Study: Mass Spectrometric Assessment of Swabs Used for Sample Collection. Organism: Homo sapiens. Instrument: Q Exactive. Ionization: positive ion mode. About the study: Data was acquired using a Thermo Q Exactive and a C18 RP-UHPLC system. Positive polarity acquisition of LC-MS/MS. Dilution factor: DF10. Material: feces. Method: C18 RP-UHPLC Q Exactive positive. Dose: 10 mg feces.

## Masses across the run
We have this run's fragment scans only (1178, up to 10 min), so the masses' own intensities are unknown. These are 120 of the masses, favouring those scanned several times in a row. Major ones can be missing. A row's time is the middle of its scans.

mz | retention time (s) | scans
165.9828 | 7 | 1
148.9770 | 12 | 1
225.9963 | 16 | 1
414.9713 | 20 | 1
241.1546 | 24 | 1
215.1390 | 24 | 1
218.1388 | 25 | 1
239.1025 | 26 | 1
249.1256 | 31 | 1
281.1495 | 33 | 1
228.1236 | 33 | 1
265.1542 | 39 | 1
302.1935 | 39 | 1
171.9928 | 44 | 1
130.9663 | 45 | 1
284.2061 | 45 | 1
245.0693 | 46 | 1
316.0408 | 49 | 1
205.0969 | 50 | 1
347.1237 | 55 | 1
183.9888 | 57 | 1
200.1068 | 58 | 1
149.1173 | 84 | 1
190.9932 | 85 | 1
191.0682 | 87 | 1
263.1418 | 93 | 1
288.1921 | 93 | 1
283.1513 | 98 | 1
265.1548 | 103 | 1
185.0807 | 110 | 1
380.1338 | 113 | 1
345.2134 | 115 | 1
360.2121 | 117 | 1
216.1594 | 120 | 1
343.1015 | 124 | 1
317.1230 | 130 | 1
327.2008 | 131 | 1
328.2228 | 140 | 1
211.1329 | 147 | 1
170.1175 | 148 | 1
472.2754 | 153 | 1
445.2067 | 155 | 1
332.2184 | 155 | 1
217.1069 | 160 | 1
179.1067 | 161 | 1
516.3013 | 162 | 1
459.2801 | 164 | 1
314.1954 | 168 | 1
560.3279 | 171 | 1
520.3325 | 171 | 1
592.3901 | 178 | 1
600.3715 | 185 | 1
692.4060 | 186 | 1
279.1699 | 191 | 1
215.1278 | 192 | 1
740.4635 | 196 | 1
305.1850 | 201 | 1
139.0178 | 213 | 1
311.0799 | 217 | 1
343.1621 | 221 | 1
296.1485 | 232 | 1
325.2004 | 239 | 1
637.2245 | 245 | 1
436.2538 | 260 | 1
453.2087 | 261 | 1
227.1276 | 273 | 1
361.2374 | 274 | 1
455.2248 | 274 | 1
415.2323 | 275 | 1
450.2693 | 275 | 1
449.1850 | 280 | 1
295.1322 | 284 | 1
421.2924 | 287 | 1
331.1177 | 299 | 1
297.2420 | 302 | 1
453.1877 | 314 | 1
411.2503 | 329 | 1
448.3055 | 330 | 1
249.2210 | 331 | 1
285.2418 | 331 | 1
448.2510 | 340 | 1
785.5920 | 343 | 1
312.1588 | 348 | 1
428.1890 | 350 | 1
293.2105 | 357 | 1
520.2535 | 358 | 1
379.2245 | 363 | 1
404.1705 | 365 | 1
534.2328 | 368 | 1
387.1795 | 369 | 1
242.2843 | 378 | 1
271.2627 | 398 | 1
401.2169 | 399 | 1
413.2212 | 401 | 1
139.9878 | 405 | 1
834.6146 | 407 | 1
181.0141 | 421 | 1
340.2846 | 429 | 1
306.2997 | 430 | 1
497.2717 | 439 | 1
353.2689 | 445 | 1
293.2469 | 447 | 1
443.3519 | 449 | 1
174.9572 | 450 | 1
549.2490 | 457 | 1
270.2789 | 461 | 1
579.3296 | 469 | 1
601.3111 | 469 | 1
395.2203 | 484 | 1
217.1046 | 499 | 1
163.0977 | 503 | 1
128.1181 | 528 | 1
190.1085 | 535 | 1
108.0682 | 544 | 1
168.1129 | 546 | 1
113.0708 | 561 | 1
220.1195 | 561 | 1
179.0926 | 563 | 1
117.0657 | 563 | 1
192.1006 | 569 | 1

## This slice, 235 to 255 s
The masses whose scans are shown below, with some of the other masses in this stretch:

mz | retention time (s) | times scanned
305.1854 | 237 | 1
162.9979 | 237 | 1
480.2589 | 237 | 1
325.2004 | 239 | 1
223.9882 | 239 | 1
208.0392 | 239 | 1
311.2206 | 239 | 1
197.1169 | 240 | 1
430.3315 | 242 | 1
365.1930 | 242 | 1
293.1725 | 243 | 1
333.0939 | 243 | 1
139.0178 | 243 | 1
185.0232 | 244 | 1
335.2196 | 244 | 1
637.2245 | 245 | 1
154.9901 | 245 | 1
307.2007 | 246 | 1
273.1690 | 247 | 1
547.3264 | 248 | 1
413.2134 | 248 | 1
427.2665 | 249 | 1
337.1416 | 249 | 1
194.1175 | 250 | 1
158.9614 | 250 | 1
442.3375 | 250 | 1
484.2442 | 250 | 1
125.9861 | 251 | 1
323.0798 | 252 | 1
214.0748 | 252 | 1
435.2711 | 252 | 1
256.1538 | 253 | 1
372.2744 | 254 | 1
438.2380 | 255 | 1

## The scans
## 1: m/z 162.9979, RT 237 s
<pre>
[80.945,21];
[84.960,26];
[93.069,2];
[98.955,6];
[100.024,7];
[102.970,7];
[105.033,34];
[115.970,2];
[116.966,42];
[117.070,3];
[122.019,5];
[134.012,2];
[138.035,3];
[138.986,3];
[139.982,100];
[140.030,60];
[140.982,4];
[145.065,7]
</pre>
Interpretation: Likely inorganic or metal-containing ion. This scan alone may not settle the call.

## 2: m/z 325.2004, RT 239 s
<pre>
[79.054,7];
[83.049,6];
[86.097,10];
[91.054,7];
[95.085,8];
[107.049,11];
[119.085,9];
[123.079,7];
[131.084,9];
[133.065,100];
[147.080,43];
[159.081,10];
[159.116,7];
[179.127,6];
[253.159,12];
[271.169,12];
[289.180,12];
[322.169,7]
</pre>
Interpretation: Precursor loses 2 H2O to 289.180, 3 H2O to 271.169. Fragments with one fitting formula: 159.116 C12H15+, 119.085 C9H11+, 107.049 C7H7O+, 95.085 C7H11+, 91.054 C7H7+, 86.097 C5H12N+, 83.049 C5H7O+, 79.054 C6H7+. Formula: undetermined. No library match.

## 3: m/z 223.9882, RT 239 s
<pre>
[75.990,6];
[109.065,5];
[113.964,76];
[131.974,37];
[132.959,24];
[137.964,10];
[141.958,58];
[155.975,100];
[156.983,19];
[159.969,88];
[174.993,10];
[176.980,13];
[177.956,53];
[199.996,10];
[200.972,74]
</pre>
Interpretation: Likely inorganic or metal-containing ion.

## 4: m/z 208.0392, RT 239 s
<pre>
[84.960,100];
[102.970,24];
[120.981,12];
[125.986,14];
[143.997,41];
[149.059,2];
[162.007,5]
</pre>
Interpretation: Probably not a sample metabolite as such: calcium adduct ion, CaC7H10N3O2+.

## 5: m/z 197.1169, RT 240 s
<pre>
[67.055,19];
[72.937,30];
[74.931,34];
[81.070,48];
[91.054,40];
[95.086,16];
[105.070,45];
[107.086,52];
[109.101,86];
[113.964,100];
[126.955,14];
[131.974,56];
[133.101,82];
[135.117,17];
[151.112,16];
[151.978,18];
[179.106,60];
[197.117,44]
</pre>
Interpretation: Ion formula C11H17O3+; adduct and structure open.
Annotated peaks: 67.055 C5H7+ loss of C6H10O3 | 81.070 C6H9+ loss of C5H8O3 | 91.054 C7H7+ loss of C4H10O3 | 95.086 C7H11+ loss of C4H6O3 | 105.070 C8H9+ loss of C3H8O3 | 107.086 C8H11+ loss of C3H6O3 | 109.101 C8H13+ loss of C3H4O3 | 133.101 C10H13+ loss of CH2O2 + H2O | 135.117 C10H15+ loss of CH2O3 | 151.112 C10H15O+ loss of CH2O2 | 197.117 C11H17O3+ (precursor)

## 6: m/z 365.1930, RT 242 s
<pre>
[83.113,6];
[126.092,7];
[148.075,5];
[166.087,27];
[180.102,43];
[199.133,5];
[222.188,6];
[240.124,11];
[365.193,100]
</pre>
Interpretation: Fragments with one fitting formula: 126.092 C7H12NO+. Candidate ion formulas, none certain: C15H29N2O8+ 0.08. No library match.

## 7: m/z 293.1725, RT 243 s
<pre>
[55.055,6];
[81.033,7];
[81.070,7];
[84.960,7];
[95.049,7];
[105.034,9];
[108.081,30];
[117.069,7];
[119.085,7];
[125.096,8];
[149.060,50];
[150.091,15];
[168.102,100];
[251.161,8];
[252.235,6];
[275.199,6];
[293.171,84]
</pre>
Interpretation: Fragments with one fitting formula: 125.096 C8H13O+, 119.085 C9H11+, 117.069 C9H9+, 108.081 C7H10N+, 95.049 C6H7O+, 81.070 C6H9+, 81.033 C5H5O+, 55.055 C4H7+. Formula: undetermined. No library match.

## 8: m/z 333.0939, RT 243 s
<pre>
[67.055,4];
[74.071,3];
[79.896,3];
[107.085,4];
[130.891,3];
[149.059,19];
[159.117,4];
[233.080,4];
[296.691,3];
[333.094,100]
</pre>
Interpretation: Best ion formula, uncertain: C15H18NaO7+.
Annotated peaks: 67.055 C5H7+ | 107.085 C8H11+ | 149.059 C9H9O2+ loss of C6H9NaO5 | 159.117 C12H15+ loss of C3H3NaO7 | 233.080 C11H14NaO4+ loss of C4H4O3 | 333.094 C15H18NaO7+ (precursor)

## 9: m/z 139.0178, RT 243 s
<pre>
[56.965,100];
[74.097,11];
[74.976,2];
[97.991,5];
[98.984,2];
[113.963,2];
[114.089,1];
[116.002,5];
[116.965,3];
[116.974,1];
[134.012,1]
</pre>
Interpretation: Likely inorganic or metal-containing ion.

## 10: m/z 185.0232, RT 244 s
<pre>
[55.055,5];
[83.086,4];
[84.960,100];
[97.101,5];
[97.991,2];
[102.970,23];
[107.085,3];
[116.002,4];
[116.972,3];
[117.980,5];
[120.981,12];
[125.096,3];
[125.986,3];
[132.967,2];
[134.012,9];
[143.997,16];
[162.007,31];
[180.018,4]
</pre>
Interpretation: Probably not a sample metabolite as such: calcium adduct ion, CaC5H9N2O3+.

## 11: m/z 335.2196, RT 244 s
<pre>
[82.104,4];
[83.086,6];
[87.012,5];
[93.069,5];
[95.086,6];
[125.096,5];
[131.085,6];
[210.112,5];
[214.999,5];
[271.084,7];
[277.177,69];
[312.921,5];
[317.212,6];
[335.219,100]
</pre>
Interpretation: Likely formula C18H32O4 ([M+Na]+, ion C18H32NaO4+).
Annotated peaks: 83.086 C6H11+ | 93.069 C7H9+ | 95.086 C7H11+ | 125.096 C8H13O+ | 131.085 C10H11+ | 277.177 C15H26NaO3+ loss of C3H6O | 335.219 C18H32NaO4+ (precursor)

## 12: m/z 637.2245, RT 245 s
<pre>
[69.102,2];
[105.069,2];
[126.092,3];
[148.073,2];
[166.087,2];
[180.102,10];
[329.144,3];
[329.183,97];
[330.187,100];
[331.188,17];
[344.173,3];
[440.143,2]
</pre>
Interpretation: Candidate ion formulas, none certain: C29H37N2O14+ 0.25. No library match.

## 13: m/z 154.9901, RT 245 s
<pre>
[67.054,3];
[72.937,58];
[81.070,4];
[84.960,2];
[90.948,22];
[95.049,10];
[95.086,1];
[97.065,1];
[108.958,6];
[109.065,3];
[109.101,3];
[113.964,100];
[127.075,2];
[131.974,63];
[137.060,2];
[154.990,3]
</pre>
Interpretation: Likely inorganic or metal-containing ion.

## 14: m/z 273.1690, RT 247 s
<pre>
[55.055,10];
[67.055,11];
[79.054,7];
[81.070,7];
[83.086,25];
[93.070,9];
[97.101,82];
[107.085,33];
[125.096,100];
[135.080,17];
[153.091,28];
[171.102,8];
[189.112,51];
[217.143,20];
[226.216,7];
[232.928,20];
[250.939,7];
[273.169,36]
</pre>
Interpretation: Likely formula C14H24O5 ([M+H]+, ion C14H25O5+).
Annotated peaks: 55.055 C4H7+ | 67.055 C5H7+ | 79.054 C6H7+ loss of C8H18O5 | 81.070 C6H9+ loss of C8H16O5 | 83.086 C6H11+ loss of C8H14O5 | 93.070 C7H9+ loss of C7H16O5 | 97.101 C7H13+ loss of C7H12O5 | 107.085 C8H11+ loss of C6H14O5 | 125.096 C8H13O+ loss of C6H12O4 | 135.080 C9H11O+ | 153.091 C9H13O2+ loss of C5H12O3 | 171.102 C9H15O3+ loss of C5H10O2 | 189.112 C9H17O4+ loss of C5H8O | 217.143 C11H21O4+ loss of C3H4O | 273.169 C14H25O5+ (precursor)

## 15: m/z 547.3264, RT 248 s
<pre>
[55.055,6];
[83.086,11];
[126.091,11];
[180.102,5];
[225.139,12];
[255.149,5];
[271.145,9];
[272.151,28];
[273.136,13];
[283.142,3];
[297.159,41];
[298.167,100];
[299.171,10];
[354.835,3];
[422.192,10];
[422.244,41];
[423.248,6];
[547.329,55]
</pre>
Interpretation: Fragments with one fitting formula: 126.091 C7H12NO+, 83.086 C6H11+, 55.055 C4H7+. Formula: undetermined. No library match.

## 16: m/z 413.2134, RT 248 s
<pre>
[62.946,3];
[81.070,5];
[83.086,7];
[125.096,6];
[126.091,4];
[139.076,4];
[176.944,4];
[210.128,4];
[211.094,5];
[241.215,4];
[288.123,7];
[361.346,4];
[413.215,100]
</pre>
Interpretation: Likely formula C19H34O8 ([M+Na]+, ion C19H34NaO8+). This scan alone may not settle the call.
Annotated peaks: 81.070 C6H9+ | 83.086 C6H11+ | 125.096 C8H13O+ | 139.076 C8H11O2+ | 211.094 C9H16NaO4+ | 241.215 C15H29O2+ loss of C4H5NaO6 | 413.215 C19H34NaO8+ (precursor)

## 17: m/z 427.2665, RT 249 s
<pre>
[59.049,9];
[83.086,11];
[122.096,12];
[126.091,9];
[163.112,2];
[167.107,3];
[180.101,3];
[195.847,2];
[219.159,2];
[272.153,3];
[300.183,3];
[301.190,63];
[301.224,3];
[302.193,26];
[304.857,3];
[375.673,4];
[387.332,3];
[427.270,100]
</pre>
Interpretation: Fragments with one fitting formula: 126.091 C7H12NO+, 122.096 C8H12N+, 83.086 C6H11+, 59.049 C3H7O+. Formula: undetermined. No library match.

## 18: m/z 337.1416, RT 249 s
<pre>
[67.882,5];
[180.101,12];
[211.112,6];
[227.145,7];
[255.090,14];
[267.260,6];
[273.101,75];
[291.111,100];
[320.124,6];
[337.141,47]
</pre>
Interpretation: Ion formula C19H22NaO4+; adduct and structure open. This ion alone may not settle the call. Much of the strong signal is not assigned to this ion.

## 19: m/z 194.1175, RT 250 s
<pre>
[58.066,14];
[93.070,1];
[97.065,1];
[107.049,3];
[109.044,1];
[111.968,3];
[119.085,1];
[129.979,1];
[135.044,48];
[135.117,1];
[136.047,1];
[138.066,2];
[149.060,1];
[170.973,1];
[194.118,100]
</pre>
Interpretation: [M]+ of C11H16NO2; a weak lead is (4-carboxyphenyl)methyl-trimethylazanium, C[N+](C)(C)Cc1ccc(C(=O)O)cc1 or something close to it.
Ranked candidates for C11H16NO2 [M]+: 0.49 (4-carboxyphenyl)methyl-trimethylazanium, C[N+](C)(C)Cc1ccc(C(=O)O)cc1 | 0.06 (3-carboxyphenyl)methyl-trimethylazanium, C[N+](C)(C)Cc1cccc(C(=O)O)c1 | 0.45 not listed
Annotated peaks: 58.066 C3H8N+ loss of C8H8O2 | 107.049 C7H7O+ loss of C4H9NO | 135.044 C8H7O2+ loss of C3H9N | 194.118 C11H16NO2+ (precursor)

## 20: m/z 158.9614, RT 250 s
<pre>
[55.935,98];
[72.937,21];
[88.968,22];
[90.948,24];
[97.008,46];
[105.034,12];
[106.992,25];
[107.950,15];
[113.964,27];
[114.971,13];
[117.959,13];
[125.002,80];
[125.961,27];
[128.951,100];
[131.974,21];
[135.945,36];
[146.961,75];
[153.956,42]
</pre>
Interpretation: Likely salt cluster ion.

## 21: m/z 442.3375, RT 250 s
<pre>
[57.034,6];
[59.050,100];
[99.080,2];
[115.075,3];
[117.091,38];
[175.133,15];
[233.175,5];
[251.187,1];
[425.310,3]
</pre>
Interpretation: [M+NH4]+ of C21H44O8, probably PPG (7), CC(O)COC(C)COC(C)COC(C)COC(C)COC(C)COC(C)CO. Likely class: Organooxygen compounds.
Ranked candidates for C21H44O8 [M+NH4]+: 0.86 PPG (7), CC(O)COC(C)COC(C)COC(C)COC(C)COC(C)COC(C)CO | 0.03 CC(O)COCC(C)OCC(C)OCC(C)OCC(C)OCC(C)OCC(C)O | 0.11 not listed
Annotated peaks: 57.034 C3H5O+ | 59.050 C3H7O+ | 117.091 C6H13O2+ | 175.133 C9H19O3+ | 233.175 C12H25O4+

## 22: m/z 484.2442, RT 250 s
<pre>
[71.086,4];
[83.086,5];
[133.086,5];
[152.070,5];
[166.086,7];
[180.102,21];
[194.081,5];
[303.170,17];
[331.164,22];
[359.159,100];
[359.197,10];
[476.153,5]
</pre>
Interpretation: Likely formula C26H33N3O6 ([M+H]+, ion C26H34N3O6+). Likely class: Tetrapyrroles and derivatives.
Annotated peaks: 83.086 C6H11+ | 152.070 C8H10NO2+ | 166.086 C9H12NO2+ | 180.102 C10H14NO2+ | 194.081 C10H12NO3+ | 303.170 C17H23N2O3+ loss of C9H11NO3 | 331.164 C18H23N2O4+ loss of C8H11NO2 | 359.159 C19H23N2O5+ loss of C7H11NO | 359.197 C20H27N2O4+ loss of C6H7NO2

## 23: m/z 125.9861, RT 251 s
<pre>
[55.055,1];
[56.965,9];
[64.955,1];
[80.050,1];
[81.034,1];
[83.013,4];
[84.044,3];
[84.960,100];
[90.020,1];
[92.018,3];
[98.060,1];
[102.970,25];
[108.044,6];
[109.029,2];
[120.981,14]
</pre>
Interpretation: Probably not a sample metabolite as such: calcium adduct ion, CaC3H4NO2+.

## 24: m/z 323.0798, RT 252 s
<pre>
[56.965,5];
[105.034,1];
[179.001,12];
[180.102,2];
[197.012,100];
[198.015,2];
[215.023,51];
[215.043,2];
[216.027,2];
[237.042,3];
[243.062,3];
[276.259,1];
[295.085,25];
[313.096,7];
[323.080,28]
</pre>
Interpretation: Likely metal adduct ion.

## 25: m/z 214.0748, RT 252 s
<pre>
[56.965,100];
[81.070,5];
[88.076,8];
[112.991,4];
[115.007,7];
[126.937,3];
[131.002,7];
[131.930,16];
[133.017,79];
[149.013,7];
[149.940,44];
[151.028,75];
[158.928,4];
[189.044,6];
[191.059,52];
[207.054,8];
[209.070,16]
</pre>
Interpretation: Probably not a sample metabolite as such: calcium adduct ion, CaC8H16NO3+.

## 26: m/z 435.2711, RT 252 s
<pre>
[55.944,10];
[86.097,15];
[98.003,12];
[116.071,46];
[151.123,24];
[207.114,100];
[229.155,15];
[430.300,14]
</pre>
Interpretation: Fragments with one fitting formula: 151.123 C9H15N2+, 116.071 C5H10NO2+, 86.097 C5H12N+. Candidate ion formulas, none certain: C20H39N2O8+ 0.10. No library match.

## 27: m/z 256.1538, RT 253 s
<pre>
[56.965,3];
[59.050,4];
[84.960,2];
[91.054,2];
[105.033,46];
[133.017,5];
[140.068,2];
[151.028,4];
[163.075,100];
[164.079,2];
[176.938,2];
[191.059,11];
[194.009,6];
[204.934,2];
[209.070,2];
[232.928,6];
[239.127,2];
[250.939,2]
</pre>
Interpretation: Ion formula C13H22NO4+; adduct and structure open. This ion alone may not settle the call.
Annotated peaks: 59.050 C3H7O+ loss of C10H15NO3 | 105.033 C7H5O+ | 163.075 C10H11O2+

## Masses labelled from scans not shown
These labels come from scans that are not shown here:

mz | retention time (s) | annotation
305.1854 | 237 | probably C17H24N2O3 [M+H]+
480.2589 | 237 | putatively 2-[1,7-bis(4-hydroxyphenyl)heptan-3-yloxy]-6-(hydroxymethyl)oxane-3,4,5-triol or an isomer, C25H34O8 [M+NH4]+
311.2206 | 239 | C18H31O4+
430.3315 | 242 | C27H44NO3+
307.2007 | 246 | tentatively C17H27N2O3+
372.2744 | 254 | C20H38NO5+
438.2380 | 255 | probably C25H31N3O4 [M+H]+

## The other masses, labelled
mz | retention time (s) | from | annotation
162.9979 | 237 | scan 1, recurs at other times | probably an inorganic or metal-containing ion (perhaps background, or a peak's tail)
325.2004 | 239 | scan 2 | unlabelled
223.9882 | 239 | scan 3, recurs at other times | probably an inorganic or metal-containing ion (perhaps background, or a peak's tail)
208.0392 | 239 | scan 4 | probably a calcium adduct ion
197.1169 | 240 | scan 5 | C11H17O3+
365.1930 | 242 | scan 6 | unlabelled
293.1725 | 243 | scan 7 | unlabelled
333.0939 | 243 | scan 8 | tentatively C15H18NaO7+
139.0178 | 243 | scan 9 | probably an inorganic or metal-containing ion
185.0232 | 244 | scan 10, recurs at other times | probably a calcium adduct ion (perhaps background, or a peak's tail)
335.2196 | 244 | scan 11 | probably C18H32O4 [M+Na]+
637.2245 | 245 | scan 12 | unlabelled
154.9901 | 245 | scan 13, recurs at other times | probably an inorganic or metal-containing ion (perhaps background, or a peak's tail)
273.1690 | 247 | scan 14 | probably C14H24O5 [M+H]+
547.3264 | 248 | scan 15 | unlabelled
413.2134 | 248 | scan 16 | probably C19H34O8 [M+Na]+
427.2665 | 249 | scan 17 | unlabelled
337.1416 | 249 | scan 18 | probably C19H22NaO4+ (the spectrum may be mixed)
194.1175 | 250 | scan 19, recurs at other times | tentatively (4-carboxyphenyl)methyl-trimethylazanium or an isomer, C11H16NO2 [M]+, usually a lab contaminant (perhaps background, or a peak's tail)
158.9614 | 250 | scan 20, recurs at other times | probably a salt cluster ion (perhaps background, or a peak's tail)
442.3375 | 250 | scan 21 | likely PPG (7), C21H44O8 [M+NH4]+, usually a lab contaminant
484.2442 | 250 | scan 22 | probably C26H33N3O6 [M+H]+
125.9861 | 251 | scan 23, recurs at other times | probably a calcium adduct ion (perhaps background, or a peak's tail)
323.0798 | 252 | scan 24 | probably a metal adduct ion
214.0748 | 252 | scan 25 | probably a calcium adduct ion
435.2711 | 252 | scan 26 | unlabelled
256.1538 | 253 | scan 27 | probably C13H22NO4+